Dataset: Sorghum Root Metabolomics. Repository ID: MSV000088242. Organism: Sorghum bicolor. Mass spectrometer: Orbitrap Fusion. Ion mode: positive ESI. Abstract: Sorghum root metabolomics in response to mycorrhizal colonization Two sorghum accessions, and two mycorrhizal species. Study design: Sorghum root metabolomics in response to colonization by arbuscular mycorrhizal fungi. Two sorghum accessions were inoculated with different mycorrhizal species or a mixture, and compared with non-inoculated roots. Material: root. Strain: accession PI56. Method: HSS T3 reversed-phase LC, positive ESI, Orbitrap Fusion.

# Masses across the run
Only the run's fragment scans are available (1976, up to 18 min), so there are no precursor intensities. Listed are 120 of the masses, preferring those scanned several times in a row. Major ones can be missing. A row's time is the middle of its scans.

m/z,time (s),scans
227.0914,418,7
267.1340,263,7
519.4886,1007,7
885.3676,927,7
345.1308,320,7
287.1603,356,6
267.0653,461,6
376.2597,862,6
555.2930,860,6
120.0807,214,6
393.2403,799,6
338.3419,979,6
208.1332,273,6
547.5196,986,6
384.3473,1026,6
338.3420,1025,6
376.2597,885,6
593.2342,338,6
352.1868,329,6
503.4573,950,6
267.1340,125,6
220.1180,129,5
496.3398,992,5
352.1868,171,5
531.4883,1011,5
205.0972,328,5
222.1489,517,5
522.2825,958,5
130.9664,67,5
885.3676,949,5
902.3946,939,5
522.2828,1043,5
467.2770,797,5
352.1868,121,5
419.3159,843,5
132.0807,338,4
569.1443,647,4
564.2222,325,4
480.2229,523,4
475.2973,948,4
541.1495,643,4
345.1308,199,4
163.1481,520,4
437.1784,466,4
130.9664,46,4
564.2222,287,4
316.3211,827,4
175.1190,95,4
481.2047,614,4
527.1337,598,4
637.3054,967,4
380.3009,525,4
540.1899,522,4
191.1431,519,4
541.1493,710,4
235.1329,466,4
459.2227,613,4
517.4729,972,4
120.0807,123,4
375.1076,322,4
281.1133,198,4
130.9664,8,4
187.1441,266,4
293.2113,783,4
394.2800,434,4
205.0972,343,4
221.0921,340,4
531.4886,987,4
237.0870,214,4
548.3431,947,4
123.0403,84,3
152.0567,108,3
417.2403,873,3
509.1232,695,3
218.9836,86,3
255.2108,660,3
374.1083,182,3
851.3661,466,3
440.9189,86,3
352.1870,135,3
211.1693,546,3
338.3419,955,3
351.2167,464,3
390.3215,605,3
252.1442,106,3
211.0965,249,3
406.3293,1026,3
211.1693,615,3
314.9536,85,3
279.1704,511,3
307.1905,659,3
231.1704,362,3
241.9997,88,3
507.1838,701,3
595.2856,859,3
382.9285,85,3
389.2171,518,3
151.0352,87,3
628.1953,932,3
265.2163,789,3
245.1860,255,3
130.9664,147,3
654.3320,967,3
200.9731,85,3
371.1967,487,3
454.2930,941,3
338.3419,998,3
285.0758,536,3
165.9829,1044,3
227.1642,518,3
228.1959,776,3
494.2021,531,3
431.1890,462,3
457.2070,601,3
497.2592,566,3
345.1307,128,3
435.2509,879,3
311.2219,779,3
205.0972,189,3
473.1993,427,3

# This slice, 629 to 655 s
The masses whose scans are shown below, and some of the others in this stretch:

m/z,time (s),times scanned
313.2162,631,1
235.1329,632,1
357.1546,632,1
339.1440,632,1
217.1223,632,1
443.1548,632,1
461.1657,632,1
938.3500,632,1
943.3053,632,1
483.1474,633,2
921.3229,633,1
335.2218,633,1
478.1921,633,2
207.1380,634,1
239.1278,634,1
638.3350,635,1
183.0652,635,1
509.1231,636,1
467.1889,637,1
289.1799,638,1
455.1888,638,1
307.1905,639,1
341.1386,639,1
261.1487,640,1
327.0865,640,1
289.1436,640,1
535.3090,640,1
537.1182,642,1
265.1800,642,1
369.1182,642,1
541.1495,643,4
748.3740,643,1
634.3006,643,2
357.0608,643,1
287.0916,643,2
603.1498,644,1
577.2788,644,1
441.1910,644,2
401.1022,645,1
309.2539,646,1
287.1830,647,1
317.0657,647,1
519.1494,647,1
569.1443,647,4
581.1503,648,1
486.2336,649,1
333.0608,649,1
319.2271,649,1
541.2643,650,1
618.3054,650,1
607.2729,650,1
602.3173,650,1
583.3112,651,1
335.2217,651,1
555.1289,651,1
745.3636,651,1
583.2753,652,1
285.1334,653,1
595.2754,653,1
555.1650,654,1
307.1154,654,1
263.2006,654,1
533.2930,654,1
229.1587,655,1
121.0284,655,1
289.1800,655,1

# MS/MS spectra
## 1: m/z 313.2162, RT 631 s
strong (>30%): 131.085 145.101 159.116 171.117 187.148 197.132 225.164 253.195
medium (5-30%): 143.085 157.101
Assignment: Ion formula C21H29O2+; adduct and structure open.
Peak assignments: 131.085 = C10H11+; 143.085 = C11H11+; 145.101 = C11H13+; 157.101 = C12H13+; 159.116 = C12H15+; 171.117 = C13H15+; 187.148 = C14H19+; 197.132 = C15H17+; 225.164 = C17H21+ (C4H8O2 lost); 253.195 = C19H25+ (C2H4O2 lost)

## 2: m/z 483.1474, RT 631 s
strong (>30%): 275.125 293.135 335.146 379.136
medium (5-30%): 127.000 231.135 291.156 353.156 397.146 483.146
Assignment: C20H28NaO12+; most likely C20H28O12 as [M+Na]+. No structure assigned.
Peak assignments: 127.000 = C3H4NaO4+; 231.135 = C13H20NaO2+; 275.125 = C14H20NaO4+; 291.156 = C15H24NaO4+; 293.135 = C14H22NaO5+; 335.146 = C16H24NaO6+; 353.156 = C16H26NaO7+; 379.136 = C17H24NaO8+; 397.146 = C17H26NaO9+ (C3H2O3 lost); 483.146 = C20H28NaO12+ precursor

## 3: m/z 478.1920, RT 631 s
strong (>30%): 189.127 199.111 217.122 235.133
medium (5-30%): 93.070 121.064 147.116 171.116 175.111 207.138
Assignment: Comes out with scan 2, and together they fit one molecule, C20H28O12, as [M+Na]+ there and [M+NH4]+ here. So this ion is probably C20H32NO12+.
Peak assignments: 93.070 = C7H9+; 121.064 = C8H9O+; 147.116 = C11H15+; 171.116 = C13H15+; 175.111 = C12H15O+; 189.127 = C13H17O+; 199.111 = C14H15O+; 207.138 = C13H19O2+; 217.122 = C14H17O2+; 235.133 = C14H19O3+

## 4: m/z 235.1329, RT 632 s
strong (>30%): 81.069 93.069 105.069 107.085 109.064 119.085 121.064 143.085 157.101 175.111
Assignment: Ion formula C14H19O3+; adduct and structure open.
Peak assignments: 81.069 = C6H9+; 93.069 = C7H9+; 105.069 = C8H9+; 107.085 = C8H11+; 109.064 = C7H9O+; 119.085 = C9H11+; 121.064 = C8H9O+; 143.085 = C11H11+ (C3H8O3 lost); 157.101 = C12H13+ (C2H6O3 lost); 175.111 = C12H15O+ (C2H4O2 lost)

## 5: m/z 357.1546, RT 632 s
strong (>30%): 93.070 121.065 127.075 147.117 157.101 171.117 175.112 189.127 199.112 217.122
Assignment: C17H25O8+; most likely C17H24O8 as [M+H]+. No structure assigned.
Peak assignments: 93.070 = C7H9+; 121.065 = C8H9O+; 127.075 = C7H11O2+; 147.117 = C11H15+; 157.101 = C12H13+; 171.117 = C13H15+; 175.112 = C12H15O+; 189.127 = C13H17O+; 199.112 = C14H15O+; 217.122 = C14H17O2+

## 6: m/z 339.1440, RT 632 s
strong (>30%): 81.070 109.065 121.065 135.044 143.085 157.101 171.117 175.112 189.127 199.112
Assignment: Appears at about the same time as scan 5, and together they fit one molecule, C17H24O8, as [M+H]+ there and [M+H-H2O]+ here. That would make the ion C17H23O7+.
Peak assignments: 81.070 = C6H9+; 109.065 = C7H9O+; 121.065 = C8H9O+; 135.044 = C8H7O2+; 143.085 = C11H11+; 157.101 = C12H13+; 171.117 = C13H15+; 175.112 = C12H15O+; 189.127 = C13H17O+; 199.112 = C14H15O+

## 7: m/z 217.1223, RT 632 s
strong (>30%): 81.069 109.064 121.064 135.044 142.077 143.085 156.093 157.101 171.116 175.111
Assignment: Ion formula C14H17O2+; adduct and structure open.
Peak assignments: 81.069 = C6H9+; 109.064 = C7H9O+; 121.064 = C8H9O+ (C6H8O lost); 135.044 = C8H7O2+ (C6H10 lost); 142.077 = C11H10+•; 143.085 = C11H11+ (C3H6O2 lost); 156.093 = C12H12+•; 157.101 = C12H13+ (C2H4O2 lost); 171.116 = C13H15+ (CH2O2 lost); 175.111 = C12H15O+ (C2H2O lost)

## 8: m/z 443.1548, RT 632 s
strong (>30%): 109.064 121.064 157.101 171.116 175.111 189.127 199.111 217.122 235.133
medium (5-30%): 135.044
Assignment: Level 4: C20H26O11 | [M+H]+.
Peak assignments: 109.064 = C7H9O+; 121.064 = C8H9O+; 135.044 = C8H7O2+; 157.101 = C12H13+; 171.116 = C13H15+; 175.111 = C12H15O+; 189.127 = C13H17O+; 199.111 = C14H15O+; 217.122 = C14H17O2+; 235.133 = C14H19O3+

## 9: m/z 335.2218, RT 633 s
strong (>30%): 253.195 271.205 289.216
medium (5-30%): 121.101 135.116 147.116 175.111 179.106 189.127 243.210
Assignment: C20H31O4+; most likely C20H30O4 as [M+H]+. No structure assigned.
Peak assignments: 121.101 = C9H13+; 135.116 = C10H15+; 147.116 = C11H15+; 175.111 = C12H15O+; 179.106 = C11H15O2+; 189.127 = C13H17O+; 243.210 = C18H27+ (C2H4O4 lost); 253.195 = C19H25+; 271.205 = C19H27O+ (CH2O2 + H2O lost); 289.216 = C19H29O2+ (CH2O2 lost)
Structure candidates for C20H30O4 [M+H]+, most likely first: 0.11 C=CC1(C)CC(O)C2(CCC3C(C)(C(=O)O)CCCC3(C)C2=O)C1; 0.05 8alpha-8-Hydroxy-12-oxo-13-abieten-18-oic acid, CC(C)C1=CC2(O)CCC3C(C)(C(=O)O)CCCC3(C)C2CC1=O; 0.04 CC1C(=O)C23CCC4C(C)(C(=O)O)CCCC4(C)C2(O)CCC1C3; 0.80 not listed

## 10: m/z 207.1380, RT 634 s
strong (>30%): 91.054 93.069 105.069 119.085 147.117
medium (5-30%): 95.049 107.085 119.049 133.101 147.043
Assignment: Ion formula C13H19O2+; adduct and structure open.
Peak assignments: 91.054 = C7H7+; 93.069 = C7H9+; 95.049 = C6H7O+; 105.069 = C8H9+; 107.085 = C8H11+; 119.049 = C8H7O+ (C5H12O lost); 119.085 = C9H11+ (C4H8O2 lost); 133.101 = C10H13+ (C3H6O2 lost); 147.117 = C11H15+ (C2H4O2 lost)

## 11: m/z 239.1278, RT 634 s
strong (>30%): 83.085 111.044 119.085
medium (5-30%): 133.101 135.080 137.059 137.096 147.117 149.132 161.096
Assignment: C13H19O4+; most likely C13H18O4 as [M+H]+. No structure assigned.
Peak assignments: 83.085 = C6H11+; 111.044 = C6H7O2+; 119.085 = C9H11+; 133.101 = C10H13+; 135.080 = C9H11O+; 137.059 = C8H9O2+; 137.096 = C9H13O+; 147.117 = C11H15+ (C2H4O4 lost); 149.132 = C11H17+ (C2H2O4 lost); 161.096 = C11H13O+ (C2H6O3 lost)

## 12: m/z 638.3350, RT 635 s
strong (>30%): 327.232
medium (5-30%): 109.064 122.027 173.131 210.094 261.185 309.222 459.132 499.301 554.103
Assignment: By mass alone: 173.131 C13H17+, 109.064 C7H9O+.

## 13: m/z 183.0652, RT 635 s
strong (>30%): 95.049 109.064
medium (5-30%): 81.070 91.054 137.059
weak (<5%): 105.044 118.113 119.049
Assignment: C9H11O4+; most likely C9H10O4 as [M+H]+. No structure assigned.
Peak assignments: 81.070 = C6H9+; 91.054 = C7H7+ (C2H4O4 lost); 95.049 = C6H7O+ (C3H4O3 lost); 109.064 = C7H9O+ (C2H2O3 lost); 119.049 = C8H7O+ (CH2O2 + H2O lost); 137.059 = C8H9O2+ (CH2O2 lost)

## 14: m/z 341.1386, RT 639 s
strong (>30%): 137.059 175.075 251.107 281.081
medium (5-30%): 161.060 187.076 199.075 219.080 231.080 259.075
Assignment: Ion formula C20H21O5+; adduct and structure open.
Peak assignments: 137.059 = C8H9O2+; 161.060 = C10H9O2+; 175.075 = C11H11O2+; 187.076 = C12H11O2+; 199.075 = C13H11O2+; 219.080 = C16H11O+; 231.080 = C17H11O+; 251.107 = C17H15O2+ (C3H6O3 lost); 259.075 = C18H11O2+; 281.081 = C17H13O4+ (C3H8O lost)
Structure candidates for C20H22O6 [M+H-H2O]+, most likely first: 0.09 Dehydrodiconiferyl alcohol, COc1cc(C2Oc3c(OC)cc(C=CCO)cc3C2CO)ccc1O; 0.03 COc1cc(C2Oc3cc(C=CCO)cc(OC)c3C2CO)ccc1O; 0.88 not listed

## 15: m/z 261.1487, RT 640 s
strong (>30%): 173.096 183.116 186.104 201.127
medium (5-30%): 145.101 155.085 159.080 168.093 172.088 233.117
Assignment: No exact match. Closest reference: 3-(2,2-dimethyl(2H-3,4,5,6-tetrahydropyran-4-yl))-3-(4-methylphenyl)propanoic acid, Cc1ccc(C(CC(=O)O)C2CCOC(C)(C)C2)cc1 ([M+H-H2O]+ 259.1693), shifted by +1.9793 (+O -CH2). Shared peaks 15, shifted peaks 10. That gives C16H21O3+. The formula is firmer than the structure.
Peak assignments: 145.101 = C11H13+; 155.085 = C12H11+; 159.080 = C11H11O+; 172.088 = C12H12O+•; 173.096 = C12H13O+ (C4H8O2 lost); 183.116 = C14H15+ (C2H6O3 lost); 186.104 = C13H14O+•; 201.127 = C14H17O+ (C2H4O2 lost)

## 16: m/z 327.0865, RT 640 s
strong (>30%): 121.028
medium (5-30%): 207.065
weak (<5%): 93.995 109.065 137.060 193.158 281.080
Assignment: Ion formula C18H15O6+; adduct and structure open.
Peak assignments: 121.028 = C7H5O2+; 137.060 = C8H9O2+; 207.065 = C11H11O4+; 281.080 = C17H13O4+ (CH2O2 lost)

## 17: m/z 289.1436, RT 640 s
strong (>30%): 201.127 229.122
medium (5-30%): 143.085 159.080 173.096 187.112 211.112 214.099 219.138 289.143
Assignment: Ion formula C17H21O4+; adduct and structure open.
Peak assignments: 143.085 = C11H11+; 159.080 = C11H11O+; 173.096 = C12H13O+; 187.112 = C13H15O+; 201.127 = C14H17O+ (C3H4O3 lost); 211.112 = C15H15O+ (C2H6O3 lost); 214.099 = C14H14O2+•; 219.138 = C14H19O2+ (C3H2O2 lost); 229.122 = C15H17O2+ (C2H4O2 lost); 289.143 = C17H21O4+ precursor

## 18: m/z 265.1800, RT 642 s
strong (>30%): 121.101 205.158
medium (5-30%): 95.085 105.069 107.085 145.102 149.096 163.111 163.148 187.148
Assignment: Ion formula C16H25O3+; adduct and structure open.
Peak assignments: 95.085 = C7H11+; 105.069 = C8H9+; 107.085 = C8H11+; 121.101 = C9H13+; 149.096 = C10H13O+; 163.111 = C11H15O+; 163.148 = C12H19+; 187.148 = C14H19+ (C2H6O3 lost); 205.158 = C14H21O+ (C2H4O2 lost)

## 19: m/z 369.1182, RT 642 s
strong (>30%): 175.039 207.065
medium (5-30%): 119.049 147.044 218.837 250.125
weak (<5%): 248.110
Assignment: Ion formula C17H21O9+; adduct and structure open. Likely class: Cinnamic acids and derivatives.
Peak assignments: 119.049 = C8H7O+; 147.044 = C9H7O2+; 175.039 = C10H7O3+; 207.065 = C11H11O4+

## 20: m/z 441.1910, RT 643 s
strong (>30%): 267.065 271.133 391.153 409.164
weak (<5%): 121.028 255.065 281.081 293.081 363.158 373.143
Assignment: C25H29O7+; most likely C25H28O7 as [M+H]+. No structure assigned.
Peak assignments: 267.065 = C16H11O4+; 271.133 = C17H19O3+; 391.153 = C24H23O5+; 409.164 = C24H25O6+ (CH4O lost)

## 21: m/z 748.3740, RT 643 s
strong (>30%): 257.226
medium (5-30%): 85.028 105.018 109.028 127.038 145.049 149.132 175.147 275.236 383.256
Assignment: C35H58NO16+; most likely C35H54O16 as [M+NH4]+. No structure assigned.
Peak assignments: 85.028 = C4H5O2+; 105.018 = C3H5O4+; 109.028 = C6H5O2+; 127.038 = C6H7O3+; 145.049 = C6H9O4+; 149.132 = C11H17+; 175.147 = C13H19+; 257.226 = C19H29+; 275.236 = C19H31O+

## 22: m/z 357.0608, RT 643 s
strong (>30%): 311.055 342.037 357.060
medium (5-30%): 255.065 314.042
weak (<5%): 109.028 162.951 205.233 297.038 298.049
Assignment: C18H13O8+; most likely C18H12O8 as [M+H]+. No structure assigned.
Peak assignments: 109.028 = C6H5O2+; 255.065 = C15H11O4+; 297.038 = C16H9O6+ (C2H4O2 lost); 311.055 = C17H11O6+ (CH2O2 lost); 357.060 = C18H13O8+ precursor

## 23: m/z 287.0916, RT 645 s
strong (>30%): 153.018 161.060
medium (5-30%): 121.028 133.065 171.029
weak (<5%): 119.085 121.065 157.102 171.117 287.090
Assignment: Ion formula C16H15O5+; adduct and structure open. Likely class: Flavonoids.
Peak assignments: 119.085 = C9H11+; 121.028 = C7H5O2+; 133.065 = C9H9O+; 153.018 = C7H5O4+; 161.060 = C10H9O2+; 171.029 = C7H7O5+; 287.090 = C16H15O5+ precursor

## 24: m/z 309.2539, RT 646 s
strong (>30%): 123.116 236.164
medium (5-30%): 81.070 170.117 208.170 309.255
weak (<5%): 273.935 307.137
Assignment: C18H33N2O2+; most likely C18H32N2O2 as [M+H]+. No structure assigned.
Peak assignments: 81.070 = C6H9+; 123.116 = C9H15+; 170.117 = C9H16NO2+; 236.164 = C14H22NO2+ (C4H11N lost); 309.255 = C18H33N2O2+ precursor

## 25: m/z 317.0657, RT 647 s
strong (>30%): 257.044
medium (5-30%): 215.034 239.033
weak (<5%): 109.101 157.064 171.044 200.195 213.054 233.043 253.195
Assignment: Ion formula C16H13O7+; adduct and structure open.
Peak assignments: 157.064 = C11H9O+; 171.044 = C11H7O2+; 213.054 = C13H9O3+; 215.034 = C12H7O4+; 257.044 = C14H9O5+ (C2H4O2 lost)

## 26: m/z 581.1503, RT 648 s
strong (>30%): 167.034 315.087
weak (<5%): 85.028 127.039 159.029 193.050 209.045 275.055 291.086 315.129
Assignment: Ion formula C26H29O15+; adduct and structure open.
Peak assignments: 127.039 = C6H7O3+; 167.034 = C8H7O4+; 193.050 = C10H9O4+

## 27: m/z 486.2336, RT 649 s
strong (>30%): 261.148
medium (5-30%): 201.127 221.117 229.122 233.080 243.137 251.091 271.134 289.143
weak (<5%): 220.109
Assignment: C23H36NO10+; most likely C23H32O10 as [M+NH4]+. No structure assigned.
Peak assignments: 201.127 = C14H17O+; 221.117 = C13H17O3+; 229.122 = C15H17O2+; 233.080 = C13H13O4+; 243.137 = C16H19O2+; 251.091 = C13H15O5+; 261.148 = C16H21O3+; 289.143 = C17H21O4+

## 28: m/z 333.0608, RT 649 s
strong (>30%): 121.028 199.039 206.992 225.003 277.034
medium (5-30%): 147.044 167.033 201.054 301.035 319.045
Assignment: Ion formula C16H13O8+; adduct and structure open.
Peak assignments: 121.028 = C7H5O2+; 147.044 = C9H7O2+; 167.033 = C8H7O4+; 199.039 = C12H7O3+; 201.054 = C12H9O3+; 225.003 = C9H5O7+; 277.034 = C13H9O7+ (C3H4O lost); 319.045 = C15H11O8+ (CH2 lost)

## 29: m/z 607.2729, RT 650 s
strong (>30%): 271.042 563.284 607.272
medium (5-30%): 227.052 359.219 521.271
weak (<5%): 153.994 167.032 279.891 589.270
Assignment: C29H44NaO12+; most likely C29H44O12 as [M+Na]+. No structure assigned. Likely class: Prenol lipids.
Peak assignments: 227.052 = C8H12NaO6+; 271.042 = C9H12NaO8+; 359.219 = C20H32NaO4+; 521.271 = C26H42NaO9+ (C3H2O3 lost); 607.272 = C29H44NaO12+ precursor

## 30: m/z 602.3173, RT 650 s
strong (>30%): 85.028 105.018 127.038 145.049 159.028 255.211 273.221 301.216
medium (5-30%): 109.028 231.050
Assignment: Comes out with scan 29, and the two masses fit one molecule, C29H44O12, as [M+Na]+ there and [M+NH4]+ here. The ion is then C29H48NO12+.
Peak assignments: 85.028 = C4H5O2+; 105.018 = C3H5O4+; 109.028 = C6H5O2+; 127.038 = C6H7O3+; 145.049 = C6H9O4+; 159.028 = C6H7O5+; 231.050 = C9H11O7+; 255.211 = C19H27+; 273.221 = C19H29O+; 301.216 = C20H29O2+

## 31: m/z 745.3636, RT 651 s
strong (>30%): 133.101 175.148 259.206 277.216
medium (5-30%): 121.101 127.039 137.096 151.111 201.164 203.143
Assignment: Tentative composition C36H57O16+.
Peak assignments: 121.101 = C9H13+; 127.039 = C6H7O3+; 133.101 = C10H13+; 137.096 = C9H13O+; 151.111 = C10H15O+; 175.148 = C13H19+; 201.164 = C15H21+; 203.143 = C14H19O+; 259.206 = C18H27O+

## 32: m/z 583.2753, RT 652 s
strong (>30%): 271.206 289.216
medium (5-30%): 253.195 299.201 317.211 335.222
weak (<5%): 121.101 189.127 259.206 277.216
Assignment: C29H43O12+; most likely C29H42O12 as [M+H]+. No structure assigned.

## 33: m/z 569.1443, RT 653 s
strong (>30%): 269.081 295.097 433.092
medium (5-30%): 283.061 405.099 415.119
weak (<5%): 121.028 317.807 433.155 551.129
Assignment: Tentative composition C32H25O10+.

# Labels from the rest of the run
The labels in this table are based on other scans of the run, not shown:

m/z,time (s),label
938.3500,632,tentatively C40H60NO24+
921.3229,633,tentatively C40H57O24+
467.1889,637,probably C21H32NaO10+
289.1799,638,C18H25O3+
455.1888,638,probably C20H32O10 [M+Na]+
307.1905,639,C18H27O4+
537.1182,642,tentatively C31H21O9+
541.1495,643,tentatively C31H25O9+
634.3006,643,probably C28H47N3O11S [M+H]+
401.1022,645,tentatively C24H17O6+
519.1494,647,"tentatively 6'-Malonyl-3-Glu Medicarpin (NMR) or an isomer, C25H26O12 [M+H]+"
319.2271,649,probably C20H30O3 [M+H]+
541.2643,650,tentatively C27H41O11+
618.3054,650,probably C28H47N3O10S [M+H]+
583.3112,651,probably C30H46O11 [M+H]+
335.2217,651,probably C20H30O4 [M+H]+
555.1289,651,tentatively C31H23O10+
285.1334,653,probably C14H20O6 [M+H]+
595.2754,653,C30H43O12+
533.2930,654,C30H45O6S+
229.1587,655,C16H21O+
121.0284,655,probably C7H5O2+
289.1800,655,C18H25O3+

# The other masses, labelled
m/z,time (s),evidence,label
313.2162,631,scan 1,C21H29O2+
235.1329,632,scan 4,C14H19O3+
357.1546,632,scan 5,probably C17H24O8 [M+H]+
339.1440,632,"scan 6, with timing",probably [M+H-H2O]+ of the molecule that gives 357.1546 (C17H24O8)
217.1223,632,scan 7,C14H17O2+
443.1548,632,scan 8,probably C20H26O11 [M+H]+
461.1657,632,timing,probably [M+H]+ of the molecule that gives 483.1474 (C20H28O12)
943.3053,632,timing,probably [2M+Na]+ of the molecule that gives 483.1474 (C20H28O12)
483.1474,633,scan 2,probably C20H28O12 [M+Na]+
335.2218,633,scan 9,probably C20H30O4 [M+H]+
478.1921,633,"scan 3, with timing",probably [M+NH4]+ of the molecule that gives 483.1474 (C20H28O12)
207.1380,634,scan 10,C13H19O2+
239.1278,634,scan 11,probably C13H18O4 [M+H]+
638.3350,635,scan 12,no label
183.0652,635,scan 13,probably C9H10O4 [M+H]+
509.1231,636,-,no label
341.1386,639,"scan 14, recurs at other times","C20H21O5+ (perhaps background, or a peak's tail)"
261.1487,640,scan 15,C16H21O3+
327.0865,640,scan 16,C18H15O6+
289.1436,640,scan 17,C17H21O4+
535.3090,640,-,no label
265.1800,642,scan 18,C16H25O3+
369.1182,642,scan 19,C17H21O9+
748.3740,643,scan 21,probably C35H54O16 [M+NH4]+
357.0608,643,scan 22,probably C18H12O8 [M+H]+
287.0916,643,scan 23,C16H15O5+
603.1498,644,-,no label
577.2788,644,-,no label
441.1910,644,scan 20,probably C25H28O7 [M+H]+
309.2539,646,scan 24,probably C18H32N2O2 [M+H]+
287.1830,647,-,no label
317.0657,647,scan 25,C16H13O7+
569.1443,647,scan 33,tentatively C32H25O10+
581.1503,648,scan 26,C26H29O15+
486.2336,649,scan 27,probably C23H32O10 [M+NH4]+
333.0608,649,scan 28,C16H13O8+
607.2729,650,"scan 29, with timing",probably [M+Na]+ of the molecule that gives 602.3173 (C29H44O12)
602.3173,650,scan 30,probably C29H44O12 [M+NH4]+
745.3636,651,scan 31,tentatively C36H57O16+
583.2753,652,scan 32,probably C29H42O12 [M+H]+
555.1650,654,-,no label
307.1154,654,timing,probably [M+Na]+ of the molecule that gives 285.1334 (C14H20O6)
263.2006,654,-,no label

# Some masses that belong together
- At 632 s, 2 masses probably come from one molecule, C17H24O8: 357.1546 [M+H]+ and 339.1440 [M+H-H2O]+.
- At 633 s, 4 masses probably come from one molecule, C20H28O12: 483.1474 [M+Na]+, 461.1657 [M+H]+, 478.1921 [M+NH4]+ and 943.3053 [2M+Na]+.
- At 650 s, 2 masses probably come from one molecule, C29H44O12: 602.3173 [M+NH4]+ and 607.2729 [M+Na]+.
- At 653 s, 2 masses probably come from one molecule, C14H20O6: 285.1334 [M+H]+ and 307.1154 [M+Na]+.